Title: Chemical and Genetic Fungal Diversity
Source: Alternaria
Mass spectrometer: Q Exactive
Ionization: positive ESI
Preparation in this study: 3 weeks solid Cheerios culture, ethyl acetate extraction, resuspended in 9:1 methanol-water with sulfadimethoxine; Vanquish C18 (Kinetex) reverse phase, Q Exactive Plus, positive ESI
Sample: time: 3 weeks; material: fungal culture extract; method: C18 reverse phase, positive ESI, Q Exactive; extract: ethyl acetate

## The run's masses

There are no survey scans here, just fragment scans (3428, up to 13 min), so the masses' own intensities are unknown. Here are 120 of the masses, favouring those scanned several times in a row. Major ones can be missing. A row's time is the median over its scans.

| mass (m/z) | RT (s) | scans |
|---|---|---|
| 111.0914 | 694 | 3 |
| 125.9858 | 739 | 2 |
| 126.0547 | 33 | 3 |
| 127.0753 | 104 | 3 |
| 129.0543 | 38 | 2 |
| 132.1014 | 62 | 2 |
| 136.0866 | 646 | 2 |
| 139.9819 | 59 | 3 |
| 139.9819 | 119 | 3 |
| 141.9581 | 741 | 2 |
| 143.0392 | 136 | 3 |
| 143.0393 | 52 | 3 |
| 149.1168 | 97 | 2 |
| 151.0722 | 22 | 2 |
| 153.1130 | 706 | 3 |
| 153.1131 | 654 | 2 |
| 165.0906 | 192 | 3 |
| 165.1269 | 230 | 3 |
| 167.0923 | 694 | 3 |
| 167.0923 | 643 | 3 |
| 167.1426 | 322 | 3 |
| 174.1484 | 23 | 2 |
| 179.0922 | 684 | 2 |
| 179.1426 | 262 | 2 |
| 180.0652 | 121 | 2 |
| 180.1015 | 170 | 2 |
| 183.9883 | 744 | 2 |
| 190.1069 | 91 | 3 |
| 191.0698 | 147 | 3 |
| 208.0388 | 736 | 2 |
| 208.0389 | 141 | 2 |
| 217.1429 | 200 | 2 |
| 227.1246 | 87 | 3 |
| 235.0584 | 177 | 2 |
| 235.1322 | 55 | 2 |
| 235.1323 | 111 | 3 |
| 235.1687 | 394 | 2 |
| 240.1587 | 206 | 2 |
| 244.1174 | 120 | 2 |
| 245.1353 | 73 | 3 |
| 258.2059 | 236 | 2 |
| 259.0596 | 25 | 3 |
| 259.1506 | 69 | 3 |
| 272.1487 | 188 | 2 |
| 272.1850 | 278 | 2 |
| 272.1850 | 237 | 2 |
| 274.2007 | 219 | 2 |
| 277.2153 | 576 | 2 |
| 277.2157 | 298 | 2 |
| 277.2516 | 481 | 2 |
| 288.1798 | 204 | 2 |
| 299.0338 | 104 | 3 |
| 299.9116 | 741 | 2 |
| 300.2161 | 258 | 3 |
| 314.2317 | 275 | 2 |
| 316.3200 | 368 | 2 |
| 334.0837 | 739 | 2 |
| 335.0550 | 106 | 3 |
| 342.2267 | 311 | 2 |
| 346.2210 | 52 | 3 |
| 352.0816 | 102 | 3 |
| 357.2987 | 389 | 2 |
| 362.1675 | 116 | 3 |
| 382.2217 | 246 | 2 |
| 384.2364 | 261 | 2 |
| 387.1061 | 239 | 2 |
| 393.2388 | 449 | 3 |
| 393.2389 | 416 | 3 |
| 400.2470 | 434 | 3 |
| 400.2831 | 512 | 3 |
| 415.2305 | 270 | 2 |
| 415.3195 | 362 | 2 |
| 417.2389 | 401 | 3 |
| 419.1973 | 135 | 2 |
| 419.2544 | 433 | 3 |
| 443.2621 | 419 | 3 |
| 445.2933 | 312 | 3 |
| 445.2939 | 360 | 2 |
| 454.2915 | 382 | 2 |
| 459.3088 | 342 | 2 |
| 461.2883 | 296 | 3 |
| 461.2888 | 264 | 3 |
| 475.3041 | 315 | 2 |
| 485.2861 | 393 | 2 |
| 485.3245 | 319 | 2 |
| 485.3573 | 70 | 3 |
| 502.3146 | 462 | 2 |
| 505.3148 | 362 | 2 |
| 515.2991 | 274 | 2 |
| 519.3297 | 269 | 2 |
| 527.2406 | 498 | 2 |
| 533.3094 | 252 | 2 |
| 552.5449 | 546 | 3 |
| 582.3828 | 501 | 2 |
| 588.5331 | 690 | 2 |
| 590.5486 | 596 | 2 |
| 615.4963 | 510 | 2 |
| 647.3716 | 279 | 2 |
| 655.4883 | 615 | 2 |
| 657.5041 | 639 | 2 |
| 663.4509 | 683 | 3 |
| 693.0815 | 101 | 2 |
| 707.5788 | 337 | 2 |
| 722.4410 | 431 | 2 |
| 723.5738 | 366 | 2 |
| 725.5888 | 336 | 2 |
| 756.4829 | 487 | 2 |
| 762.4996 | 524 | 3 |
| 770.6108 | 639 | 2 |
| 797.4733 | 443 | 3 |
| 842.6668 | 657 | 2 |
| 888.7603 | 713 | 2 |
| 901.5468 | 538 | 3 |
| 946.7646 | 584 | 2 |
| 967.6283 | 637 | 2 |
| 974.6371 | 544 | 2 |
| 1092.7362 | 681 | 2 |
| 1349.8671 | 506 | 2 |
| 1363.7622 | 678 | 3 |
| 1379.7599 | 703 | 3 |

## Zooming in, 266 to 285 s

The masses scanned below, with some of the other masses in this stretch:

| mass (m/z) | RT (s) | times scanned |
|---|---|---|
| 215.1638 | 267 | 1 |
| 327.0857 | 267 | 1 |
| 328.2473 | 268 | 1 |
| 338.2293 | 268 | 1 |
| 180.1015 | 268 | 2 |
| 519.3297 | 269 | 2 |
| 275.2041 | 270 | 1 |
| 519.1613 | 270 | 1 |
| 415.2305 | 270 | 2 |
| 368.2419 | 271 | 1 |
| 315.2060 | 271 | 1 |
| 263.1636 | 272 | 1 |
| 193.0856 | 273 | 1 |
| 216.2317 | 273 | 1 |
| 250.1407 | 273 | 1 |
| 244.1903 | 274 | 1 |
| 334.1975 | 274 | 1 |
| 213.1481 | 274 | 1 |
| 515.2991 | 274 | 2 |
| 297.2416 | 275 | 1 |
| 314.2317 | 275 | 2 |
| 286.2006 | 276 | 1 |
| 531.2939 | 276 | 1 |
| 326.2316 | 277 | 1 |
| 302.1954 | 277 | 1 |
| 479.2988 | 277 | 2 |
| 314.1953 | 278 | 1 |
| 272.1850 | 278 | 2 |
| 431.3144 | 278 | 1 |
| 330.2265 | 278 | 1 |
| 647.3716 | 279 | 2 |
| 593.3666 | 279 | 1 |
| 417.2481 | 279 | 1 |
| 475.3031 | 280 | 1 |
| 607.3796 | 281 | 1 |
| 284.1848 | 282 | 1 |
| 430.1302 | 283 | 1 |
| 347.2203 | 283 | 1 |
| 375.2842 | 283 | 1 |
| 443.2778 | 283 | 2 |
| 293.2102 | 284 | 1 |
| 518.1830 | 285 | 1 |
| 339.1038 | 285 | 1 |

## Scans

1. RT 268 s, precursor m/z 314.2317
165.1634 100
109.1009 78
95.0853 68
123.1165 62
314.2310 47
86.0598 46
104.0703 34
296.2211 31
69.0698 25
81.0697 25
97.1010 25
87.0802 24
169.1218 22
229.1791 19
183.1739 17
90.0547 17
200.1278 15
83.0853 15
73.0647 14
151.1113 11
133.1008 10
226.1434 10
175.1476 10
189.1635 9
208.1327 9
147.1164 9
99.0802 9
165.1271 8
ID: The ion is C17H32NO4+.
Peaks:
  314.2310: C17H32NO4+ precursor
  296.2211: C17H30NO3+ (loss of H2O)
  229.1791: C13H25O3+ (loss of C4H7NO)
  226.1434: C12H20NO3+ (loss of C5H12O)
  200.1278: C10H18NO3+
  189.1635: C14H21+
  183.1739: C12H23O+
  169.1218: C10H17O2+
  165.1634: C12H21+
  165.1271: C11H17O+
  151.1113: C10H15O+
  147.1164: C11H15+
  133.1008: C10H13+
  109.1009: C8H13+
  104.0703: C4H10NO2+
  99.0802: C6H11O+
  97.1010: C7H13+
  95.0853: C7H11+
  90.0547: C3H8NO2+
  87.0802: C5H11O+
  86.0598: C4H8NO+
  83.0853: C6H11+
  81.0697: C6H9+
  73.0647: C4H9O+
  69.0698: C5H9+

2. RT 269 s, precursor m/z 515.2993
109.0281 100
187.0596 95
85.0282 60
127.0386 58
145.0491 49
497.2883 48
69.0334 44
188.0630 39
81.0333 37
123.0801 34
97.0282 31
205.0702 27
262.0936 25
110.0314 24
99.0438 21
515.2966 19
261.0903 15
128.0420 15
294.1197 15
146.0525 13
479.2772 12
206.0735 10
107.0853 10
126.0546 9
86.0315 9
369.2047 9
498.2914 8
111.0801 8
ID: [M+H]+ of C30H42O7; best candidate, uncertain: Cucurbitacin I, CC(C)(O)C=CC(=O)C(C)(O)C1C(O)CC2(C)C3CC=C4C(C=C(O)C(=O)C4(C)C)C3(C)C(=O)CC12C.
Peaks:
  515.2966: C30H43O7+ precursor
  497.2883: C30H41O6+ (loss of H2O)
  479.2772: C30H39O5+ (loss of 2 H2O)
  369.2047: C23H29O4+
  261.0903: C18H13O2+
  205.0702: C8H13O6+
  187.0596: C8H11O5+
  145.0491: C6H9O4+
  127.0386: C6H7O3+
  123.0801: C8H11O+
  111.0801: C7H11O+
  109.0281: C6H5O2+
  107.0853: C8H11+
  99.0438: C5H7O2+
  97.0282: C5H5O2+
  85.0282: C4H5O2+
  81.0333: C5H5O+
  69.0334: C4H5O+
Chance of each structure for C30H42O7 [M+H]+:
  Cucurbitacin I, CC(C)(O)C=CC(=O)C(C)(O)C1C(O)CC2(C)C3CC=C4C(C=C(O)C(=O)C4(C)C)C3(C)C(=O)CC12C, p=0.61
  Pseudolarolide F, CC1CC2(CC(C)C3C(CC4(C)CCCC5C6=CC(O)(CCC34C)OC6=CC(=O)OC5(C)C)O2)OC1=O, p=0.03
  not listed, p=0.36

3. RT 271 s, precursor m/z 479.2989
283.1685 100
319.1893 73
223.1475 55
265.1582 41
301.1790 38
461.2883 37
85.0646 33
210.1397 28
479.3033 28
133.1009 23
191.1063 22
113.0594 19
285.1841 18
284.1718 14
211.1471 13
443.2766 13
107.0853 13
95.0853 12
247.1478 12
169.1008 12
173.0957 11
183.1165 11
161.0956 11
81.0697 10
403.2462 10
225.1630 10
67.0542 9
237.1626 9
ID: Likely formula C27H42O7 ([M+H]+, ion C27H43O7+). Likely class: Steroids and steroid derivatives.
Peaks:
  479.3033: C27H43O7+ precursor
  461.2883: C27H41O6+ (loss of H2O)
  443.2766: C27H39O5+ (loss of 2 H2O)
  403.2462: C24H35O5+ (loss of C3H8O2)
  319.1893: C19H27O4+
  301.1790: C19H25O3+
  285.1841: C19H25O2+
  247.1478: C19H19+
  237.1626: C18H21+
  225.1630: C17H21+
  223.1475: C17H19+
  211.1471: C16H19+
  210.1397: C16H18+•
  191.1063: C12H15O2+
  183.1165: C14H15+
  173.0957: C12H13O+
  169.1008: C13H13+
  161.0956: C11H13O+
  133.1009: C10H13+
  113.0594: C6H9O2+
  107.0853: C8H11+
  95.0853: C7H11+
  85.0646: C5H9O+
  81.0697: C6H9+
  67.0542: C5H7+

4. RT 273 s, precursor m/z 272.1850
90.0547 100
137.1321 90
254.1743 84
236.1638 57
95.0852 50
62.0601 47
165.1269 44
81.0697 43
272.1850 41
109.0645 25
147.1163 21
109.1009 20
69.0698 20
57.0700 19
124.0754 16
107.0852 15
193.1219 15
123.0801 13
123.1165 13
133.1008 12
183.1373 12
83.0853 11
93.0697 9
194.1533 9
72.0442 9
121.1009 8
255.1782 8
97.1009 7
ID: The ion is C14H26NO4+.
Peaks:
  272.1850: C14H26NO4+ precursor
  254.1743: C14H24NO3+ (loss of H2O)
  236.1638: C14H22NO2+ (loss of 2 H2O)
  194.1533: C12H20NO+ (loss of C2H6O3)
  193.1219: C12H17O2+
  183.1373: C11H19O2+ (loss of C3H7NO2)
  165.1269: C11H17O+
  147.1163: C11H15+
  137.1321: C10H17+
  133.1008: C10H13+
  124.0754: C7H10NO+
  123.0801: C8H11O+
  109.1009: C8H13+
  109.0645: C7H9O+
  107.0852: C8H11+
  97.1009: C7H13+
  95.0852: C7H11+
  93.0697: C7H9+
  90.0547: C3H8NO2+
  83.0853: C6H11+
  81.0697: C6H9+
  72.0442: C3H6NO+
  69.0698: C5H9+
  62.0601: C2H8NO+
  57.0700: C4H9+

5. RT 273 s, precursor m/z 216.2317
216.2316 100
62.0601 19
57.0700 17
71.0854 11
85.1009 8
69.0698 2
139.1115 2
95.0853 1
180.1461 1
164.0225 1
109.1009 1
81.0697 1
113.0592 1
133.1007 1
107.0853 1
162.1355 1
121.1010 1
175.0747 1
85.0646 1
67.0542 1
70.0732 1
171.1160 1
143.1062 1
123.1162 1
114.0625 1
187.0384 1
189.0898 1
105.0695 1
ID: Likely formula C13H29NO ([M+H]+, ion C13H30NO+).
Peaks:
  216.2316: C13H30NO+ precursor
  109.1009: C8H13+
  95.0853: C7H11+
  85.1009: C6H13+
  85.0646: C5H9O+
  81.0697: C6H9+
  71.0854: C5H11+
  69.0698: C5H9+
  62.0601: C2H8NO+
  57.0700: C4H9+
Chance of each structure for C13H29NO [M+H]+:
  2-(undecan-2-ylamino)ethanol, CCCCCCCCCC(C)NCCO, p=0.27
  not listed, p=0.73

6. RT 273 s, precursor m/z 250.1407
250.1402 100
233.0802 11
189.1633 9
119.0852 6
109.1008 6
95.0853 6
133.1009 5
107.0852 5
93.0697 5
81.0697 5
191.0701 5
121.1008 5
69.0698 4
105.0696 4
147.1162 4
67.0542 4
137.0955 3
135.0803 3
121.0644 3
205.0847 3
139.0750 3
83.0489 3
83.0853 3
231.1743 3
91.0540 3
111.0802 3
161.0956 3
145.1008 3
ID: Ion formula probably C12H21NNaO3+. This ion alone may not settle the call.
Peaks:
  250.1402: C12H21NNaO3+ precursor
  161.0956: C11H13O+
  147.1162: C11H15+
  145.1008: C11H13+
  139.0750: C8H11O2+
  137.0955: C9H13O+
  135.0803: C9H11O+
  133.1009: C10H13+
  121.0644: C8H9O+
  119.0852: C9H11+
  111.0802: C7H11O+
  109.1008: C8H13+
  107.0852: C8H11+
  105.0696: C8H9+
  95.0853: C7H11+
  93.0697: C7H9+
  91.0540: C7H7+
  83.0853: C6H11+
  83.0489: C5H7O+
  81.0697: C6H9+
  69.0698: C5H9+
  67.0542: C5H7+

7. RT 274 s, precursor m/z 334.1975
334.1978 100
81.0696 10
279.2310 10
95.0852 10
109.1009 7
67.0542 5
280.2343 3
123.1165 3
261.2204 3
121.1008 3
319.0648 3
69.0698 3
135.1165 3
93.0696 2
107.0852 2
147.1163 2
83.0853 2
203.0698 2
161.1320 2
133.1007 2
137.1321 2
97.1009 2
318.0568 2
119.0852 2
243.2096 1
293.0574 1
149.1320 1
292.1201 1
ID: Ion formula probably C17H29NNaO4+. This ion alone may not settle the call.
Peaks:
  334.1978: C17H29NNaO4+ precursor
  161.1320: C12H17+
  149.1320: C11H17+
  147.1163: C11H15+
  137.1321: C10H17+
  135.1165: C10H15+
  133.1007: C10H13+
  119.0852: C9H11+
  109.1009: C8H13+
  107.0852: C8H11+
  97.1009: C7H13+
  95.0852: C7H11+
  93.0696: C7H9+
  83.0853: C6H11+
  81.0696: C6H9+
  69.0698: C5H9+
  67.0542: C5H7+

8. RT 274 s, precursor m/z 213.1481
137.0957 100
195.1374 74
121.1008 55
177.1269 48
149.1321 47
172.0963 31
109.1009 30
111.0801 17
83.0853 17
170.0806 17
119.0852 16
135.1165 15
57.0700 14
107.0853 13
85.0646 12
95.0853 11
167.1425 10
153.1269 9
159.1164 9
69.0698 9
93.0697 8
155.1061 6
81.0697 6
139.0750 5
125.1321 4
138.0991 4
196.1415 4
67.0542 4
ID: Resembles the [M+H]+ spectrum of 2-((1S)-1-Hydroxypentyl)-4-methoxy-2,3-dihydropyran-6-one (CCCCC(O)C1CC(OC)=CC(=O)O1, m/z 215.1278); the precursor differs by +CH2 -O. Formula C12H20O3, [M+H]+. The link is tentative.
Peaks:
  195.1374: C12H19O2+ (loss of H2O)
  177.1269: C12H17O+ (loss of 2 H2O)
  167.1425: C11H19O+ (loss of CH2O2)
  155.1061: C9H15O2+ (loss of C3H6O)
  153.1269: C10H17O+ (loss of C2H4O2)
  149.1321: C11H17+ (loss of CH2O2 + H2O)
  139.0750: C8H11O2+ (loss of C4H10O)
  137.0957: C9H13O+ (loss of C3H8O2)
  135.1165: C10H15+ (loss of C2H6O3)
  119.0852: C9H11+
  111.0801: C7H11O+
  109.1009: C8H13+
  107.0853: C8H11+
  95.0853: C7H11+
  93.0697: C7H9+
  85.0646: C5H9O+
  83.0853: C6H11+
  81.0697: C6H9+
  69.0698: C5H9+
  67.0542: C5H7+
  57.0700: C4H9+

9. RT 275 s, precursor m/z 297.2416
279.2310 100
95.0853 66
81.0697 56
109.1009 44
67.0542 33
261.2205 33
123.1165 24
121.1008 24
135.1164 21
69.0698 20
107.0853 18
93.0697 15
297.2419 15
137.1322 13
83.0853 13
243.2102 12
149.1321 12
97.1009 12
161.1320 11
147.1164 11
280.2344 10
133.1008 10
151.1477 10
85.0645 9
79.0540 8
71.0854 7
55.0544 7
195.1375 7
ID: The ion is C18H33O3+.
Peaks:
  297.2419: C18H33O3+ precursor
  279.2310: C18H31O2+ (loss of H2O)
  261.2205: C18H29O+ (loss of 2 H2O)
  243.2102: C18H27+ (loss of 3 H2O)
  195.1375: C12H19O2+
  161.1320: C12H17+
  151.1477: C11H19+
  149.1321: C11H17+
  147.1164: C11H15+
  137.1322: C10H17+
  135.1164: C10H15+
  133.1008: C10H13+
  109.1009: C8H13+
  107.0853: C8H11+
  97.1009: C7H13+
  95.0853: C7H11+
  93.0697: C7H9+
  85.0645: C5H9O+
  83.0853: C6H11+
  81.0697: C6H9+
  79.0540: C6H7+
  71.0854: C5H11+
  69.0698: C5H9+
  67.0542: C5H7+
  55.0544: C4H7+

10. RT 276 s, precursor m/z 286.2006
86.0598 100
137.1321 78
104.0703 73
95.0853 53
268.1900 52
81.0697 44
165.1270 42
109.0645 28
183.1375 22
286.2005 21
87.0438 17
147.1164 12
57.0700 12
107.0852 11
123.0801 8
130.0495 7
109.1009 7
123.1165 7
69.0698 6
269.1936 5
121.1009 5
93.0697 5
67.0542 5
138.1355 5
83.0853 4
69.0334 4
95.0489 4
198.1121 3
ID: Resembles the [M+H]+ spectrum of 3-hydroxynonanoyl GABA (CCCCCCC(O)CC(=O)NCCCC(=O)O, m/z 260.1856); the precursor differs by +C2H2. That gives C15H27NO4 ([M+H]+). The scaffold is a hypothesis.
Peaks:
  286.2005: C15H28NO4+ precursor
  268.1900: C15H26NO3+ (loss of H2O)
  165.1270: C11H17O+
  147.1164: C11H15+
  137.1321: C10H17+
  130.0495: C5H8NO3+
  123.0801: C8H11O+
  107.0852: C8H11+
  104.0703: C4H10NO2+
  95.0853: C7H11+
  95.0489: C6H7O+
  93.0697: C7H9+
  87.0438: C4H7O2+
  86.0598: C4H8NO+
  81.0697: C6H9+
  69.0698: C5H9+
  69.0334: C4H5O+
  67.0542: C5H7+

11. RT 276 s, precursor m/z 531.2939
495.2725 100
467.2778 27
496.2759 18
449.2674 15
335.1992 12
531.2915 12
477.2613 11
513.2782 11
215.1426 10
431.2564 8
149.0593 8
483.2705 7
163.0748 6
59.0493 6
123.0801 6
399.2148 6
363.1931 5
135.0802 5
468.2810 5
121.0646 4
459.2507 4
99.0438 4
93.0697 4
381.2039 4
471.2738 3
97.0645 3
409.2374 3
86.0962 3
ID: The ion is C30H43O8+.
Peaks:
  531.2915: C30H43O8+ precursor
  495.2725: C30H39O6+ (loss of 2 H2O)
  477.2613: C30H37O5+ (loss of 3 H2O)
  467.2778: C29H39O5+ (loss of CH2O2 + H2O)
  449.2674: C29H37O4+
  431.2564: C29H35O3+
  399.2148: C24H31O5+
  335.1992: C23H27O2+
  215.1426: C15H19O+
  163.0748: C10H11O2+
  149.0593: C9H9O2+
  135.0802: C9H11O+
  123.0801: C8H11O+
  59.0493: C3H7O+

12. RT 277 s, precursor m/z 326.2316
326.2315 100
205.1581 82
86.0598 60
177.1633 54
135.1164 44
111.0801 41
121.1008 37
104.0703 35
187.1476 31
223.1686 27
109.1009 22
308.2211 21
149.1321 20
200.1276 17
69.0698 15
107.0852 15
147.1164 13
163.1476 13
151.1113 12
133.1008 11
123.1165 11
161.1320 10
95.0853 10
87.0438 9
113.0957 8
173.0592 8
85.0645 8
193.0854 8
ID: The ion is C18H32NO4+.
Peaks:
  326.2315: C18H32NO4+ precursor
  308.2211: C18H30NO3+ (loss of H2O)
  223.1686: C14H23O2+
  205.1581: C14H21O+
  200.1276: C10H18NO3+
  177.1633: C13H21+
  173.0592: C11H9O2+
  163.1476: C12H19+
  161.1320: C12H17+
  151.1113: C10H15O+
  149.1321: C11H17+
  147.1164: C11H15+
  135.1164: C10H15+
  133.1008: C10H13+
  113.0957: C7H13O+
  111.0801: C7H11O+
  109.1009: C8H13+
  107.0852: C8H11+
  104.0703: C4H10NO2+
  95.0853: C7H11+
  87.0438: C4H7O2+
  86.0598: C4H8NO+
  85.0645: C5H9O+
  69.0698: C5H9+

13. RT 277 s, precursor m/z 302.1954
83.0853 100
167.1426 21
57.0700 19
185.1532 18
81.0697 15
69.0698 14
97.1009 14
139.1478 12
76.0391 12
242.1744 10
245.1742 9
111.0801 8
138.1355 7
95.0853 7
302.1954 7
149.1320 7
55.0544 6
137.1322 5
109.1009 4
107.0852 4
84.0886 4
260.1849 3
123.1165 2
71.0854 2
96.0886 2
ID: Likely formula C15H27NO5 ([M+H]+, ion C15H28NO5+). Likely class: Carboxylic acids and derivatives.
Peaks:
  302.1954: C15H28NO5+ precursor
  245.1742: C13H25O4+ (loss of C2H3NO)
  242.1744: C13H24NO3+ (loss of C2H4O2)
  185.1532: C11H21O2+
  167.1426: C11H19O+
  149.1320: C11H17+
  139.1478: C10H19+
  137.1322: C10H17+
  111.0801: C7H11O+
  109.1009: C8H13+
  97.1009: C7H13+
  95.0853: C7H11+
  83.0853: C6H11+
  81.0697: C6H9+
  76.0391: C2H6NO2+
  69.0698: C5H9+
  57.0700: C4H9+
  55.0544: C4H7+

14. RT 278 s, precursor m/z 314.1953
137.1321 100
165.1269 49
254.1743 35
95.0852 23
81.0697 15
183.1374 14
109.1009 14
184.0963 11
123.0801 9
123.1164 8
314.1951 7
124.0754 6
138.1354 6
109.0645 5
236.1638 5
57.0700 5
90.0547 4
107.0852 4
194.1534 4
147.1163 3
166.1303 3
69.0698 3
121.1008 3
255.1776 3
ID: Likely formula C16H27NO5 ([M+H]+, ion C16H28NO5+).
Peaks:
  314.1951: C16H28NO5+ precursor
  254.1743: C14H24NO3+ (loss of C2H4O2)
  236.1638: C14H22NO2+ (loss of C2H6O3)
  184.0963: C9H14NO3+
  183.1374: C11H19O2+
  165.1269: C11H17O+
  137.1321: C10H17+
  124.0754: C7H10NO+
  123.0801: C8H11O+
  109.1009: C8H13+
  109.0645: C7H9O+
  107.0852: C8H11+
  95.0852: C7H11+
  90.0547: C3H8NO2+
  81.0697: C6H9+
  57.0700: C4H9+

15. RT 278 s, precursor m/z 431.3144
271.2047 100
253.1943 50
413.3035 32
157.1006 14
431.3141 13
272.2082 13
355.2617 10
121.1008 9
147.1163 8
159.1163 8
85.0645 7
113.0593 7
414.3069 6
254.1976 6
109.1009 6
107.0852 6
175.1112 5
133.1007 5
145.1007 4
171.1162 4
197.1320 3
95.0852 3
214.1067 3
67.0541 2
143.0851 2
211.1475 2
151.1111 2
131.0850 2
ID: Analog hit: diosgenin | CC1CCC2(OC1)OC1CC3C4CC=C5CC(O)CCC5(C)C4CCC3(C)C1C2C | [M+H]+ | delta +15.9949 | +O. Likely C27H42O4, observed as [M+H]+. Probably an extra oxygen (hydroxylated or oxidized form); the site is not known. The link is tentative.
Peaks:
  431.3141: C27H43O4+ precursor
  271.2047: C19H27O+
  253.1943: C19H25+
  211.1475: C16H19+
  197.1320: C15H17+
  175.1112: C12H15O+
  171.1162: C13H15+
  159.1163: C12H15+
  157.1006: C12H13+
  151.1111: C10H15O+
  147.1163: C11H15+
  145.1007: C11H13+
  143.0851: C11H11+
  133.1007: C10H13+
  131.0850: C10H11+
  109.1009: C8H13+
  107.0852: C8H11+
  95.0852: C7H11+

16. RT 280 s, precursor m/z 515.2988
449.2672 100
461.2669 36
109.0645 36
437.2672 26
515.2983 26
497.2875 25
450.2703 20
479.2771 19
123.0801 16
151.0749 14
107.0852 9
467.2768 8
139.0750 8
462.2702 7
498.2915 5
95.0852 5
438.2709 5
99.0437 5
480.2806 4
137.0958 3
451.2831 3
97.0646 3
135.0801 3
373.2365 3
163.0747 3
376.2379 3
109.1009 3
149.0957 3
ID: The ion is C30H43O7+.
Peaks:
  515.2983: C30H43O7+ precursor
  497.2875: C30H41O6+ (loss of H2O)
  479.2771: C30H39O5+ (loss of 2 H2O)
  467.2768: C29H39O5+ (loss of CH4O2)
  461.2669: C30H37O4+ (loss of 3 H2O)
  449.2672: C29H37O4+
  437.2672: C28H37O4+ (loss of C2H6O3)
  151.0749: C9H11O2+
  139.0750: C8H11O2+
  123.0801: C8H11O+
  109.0645: C7H9O+
  107.0852: C8H11+
  99.0437: C5H7O2+
  95.0852: C7H11+

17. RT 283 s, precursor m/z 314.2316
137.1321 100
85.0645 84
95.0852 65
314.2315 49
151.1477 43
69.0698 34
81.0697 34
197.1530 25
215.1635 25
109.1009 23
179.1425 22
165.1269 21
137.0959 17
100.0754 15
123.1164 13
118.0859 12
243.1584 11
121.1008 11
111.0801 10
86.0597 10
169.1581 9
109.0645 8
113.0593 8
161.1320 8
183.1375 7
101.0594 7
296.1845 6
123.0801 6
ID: The ion is C17H32NO4+.
Peaks:
  314.2315: C17H32NO4+ precursor
  243.1584: C13H23O4+ (loss of C4H9N)
  215.1635: C12H23O3+ (loss of C5H9NO)
  197.1530: C12H21O2+
  183.1375: C11H19O2+
  179.1425: C12H19O+
  169.1581: C11H21O+
  165.1269: C11H17O+
  161.1320: C12H17+
  151.1477: C11H19+
  137.1321: C10H17+
  137.0959: C9H13O+
  123.0801: C8H11O+
  118.0859: C5H12NO2+
  113.0593: C6H9O2+
  111.0801: C7H11O+
  109.1009: C8H13+
  109.0645: C7H9O+
  101.0594: C5H9O2+
  100.0754: C5H10NO+
  95.0852: C7H11+
  86.0597: C4H8NO+
  85.0645: C5H9O+
  81.0697: C6H9+
  69.0698: C5H9+

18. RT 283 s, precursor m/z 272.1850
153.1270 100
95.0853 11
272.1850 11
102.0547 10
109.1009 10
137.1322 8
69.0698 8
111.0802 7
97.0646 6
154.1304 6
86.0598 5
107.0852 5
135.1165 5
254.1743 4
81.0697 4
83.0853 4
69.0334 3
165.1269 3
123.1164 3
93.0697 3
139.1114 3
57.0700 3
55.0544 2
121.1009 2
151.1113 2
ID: The ion is C14H26NO4+.
Peaks:
  272.1850: C14H26NO4+ precursor
  254.1743: C14H24NO3+ (loss of H2O)
  153.1270: C10H17O+
  137.1322: C10H17+
  135.1165: C10H15+
  111.0802: C7H11O+
  109.1009: C8H13+
  107.0852: C8H11+
  102.0547: C4H8NO2+
  97.0646: C6H9O+
  95.0853: C7H11+
  86.0598: C4H8NO+
  83.0853: C6H11+
  81.0697: C6H9+
  69.0698: C5H9+

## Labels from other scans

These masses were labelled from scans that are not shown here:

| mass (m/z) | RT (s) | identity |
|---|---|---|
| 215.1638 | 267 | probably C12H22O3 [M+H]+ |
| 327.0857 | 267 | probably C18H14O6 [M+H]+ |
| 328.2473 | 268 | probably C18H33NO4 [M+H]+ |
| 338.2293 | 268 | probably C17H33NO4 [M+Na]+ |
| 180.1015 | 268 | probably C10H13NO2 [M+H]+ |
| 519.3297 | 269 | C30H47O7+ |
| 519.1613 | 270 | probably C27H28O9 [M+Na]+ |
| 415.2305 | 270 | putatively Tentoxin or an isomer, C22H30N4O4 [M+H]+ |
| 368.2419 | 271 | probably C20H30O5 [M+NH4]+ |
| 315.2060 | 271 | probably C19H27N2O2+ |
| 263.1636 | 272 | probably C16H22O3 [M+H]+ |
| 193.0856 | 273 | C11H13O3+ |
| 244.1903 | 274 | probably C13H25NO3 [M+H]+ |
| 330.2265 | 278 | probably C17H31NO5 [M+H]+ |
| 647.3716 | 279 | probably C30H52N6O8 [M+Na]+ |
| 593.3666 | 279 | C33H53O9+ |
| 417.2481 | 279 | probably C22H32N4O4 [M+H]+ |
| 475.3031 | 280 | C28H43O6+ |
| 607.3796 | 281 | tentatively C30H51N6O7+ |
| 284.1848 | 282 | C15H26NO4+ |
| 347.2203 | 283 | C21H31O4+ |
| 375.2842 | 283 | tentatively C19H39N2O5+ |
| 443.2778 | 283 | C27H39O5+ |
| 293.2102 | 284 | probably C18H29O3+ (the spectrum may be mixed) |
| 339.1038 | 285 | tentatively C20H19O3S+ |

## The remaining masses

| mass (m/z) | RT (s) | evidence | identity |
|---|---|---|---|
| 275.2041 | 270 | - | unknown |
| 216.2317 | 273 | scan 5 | probably C13H29NO [M+H]+ |
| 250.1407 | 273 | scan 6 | tentatively C12H21NNaO3+ |
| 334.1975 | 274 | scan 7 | tentatively C17H29NNaO4+ |
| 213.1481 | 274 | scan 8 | probably C12H20O3 [M+H]+ |
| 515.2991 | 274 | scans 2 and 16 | tentatively Cucurbitacin I, C30H42O7 [M+H]+ |
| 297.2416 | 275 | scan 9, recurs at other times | C18H33O3+ (perhaps background, or a peak's tail) |
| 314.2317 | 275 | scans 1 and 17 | C17H32NO4+ |
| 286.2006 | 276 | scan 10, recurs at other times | probably C15H27NO4 [M+H]+ (perhaps background, or a peak's tail) |
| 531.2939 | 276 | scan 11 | C30H43O8+ |
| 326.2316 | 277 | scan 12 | C18H32NO4+ |
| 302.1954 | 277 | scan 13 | probably C15H27NO5 [M+H]+ |
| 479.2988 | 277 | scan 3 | probably C27H42O7 [M+H]+ |
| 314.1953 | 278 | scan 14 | probably C16H27NO5 [M+H]+ |
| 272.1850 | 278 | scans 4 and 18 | C14H26NO4+ |
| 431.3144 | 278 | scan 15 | probably C27H42O4 [M+H]+ |
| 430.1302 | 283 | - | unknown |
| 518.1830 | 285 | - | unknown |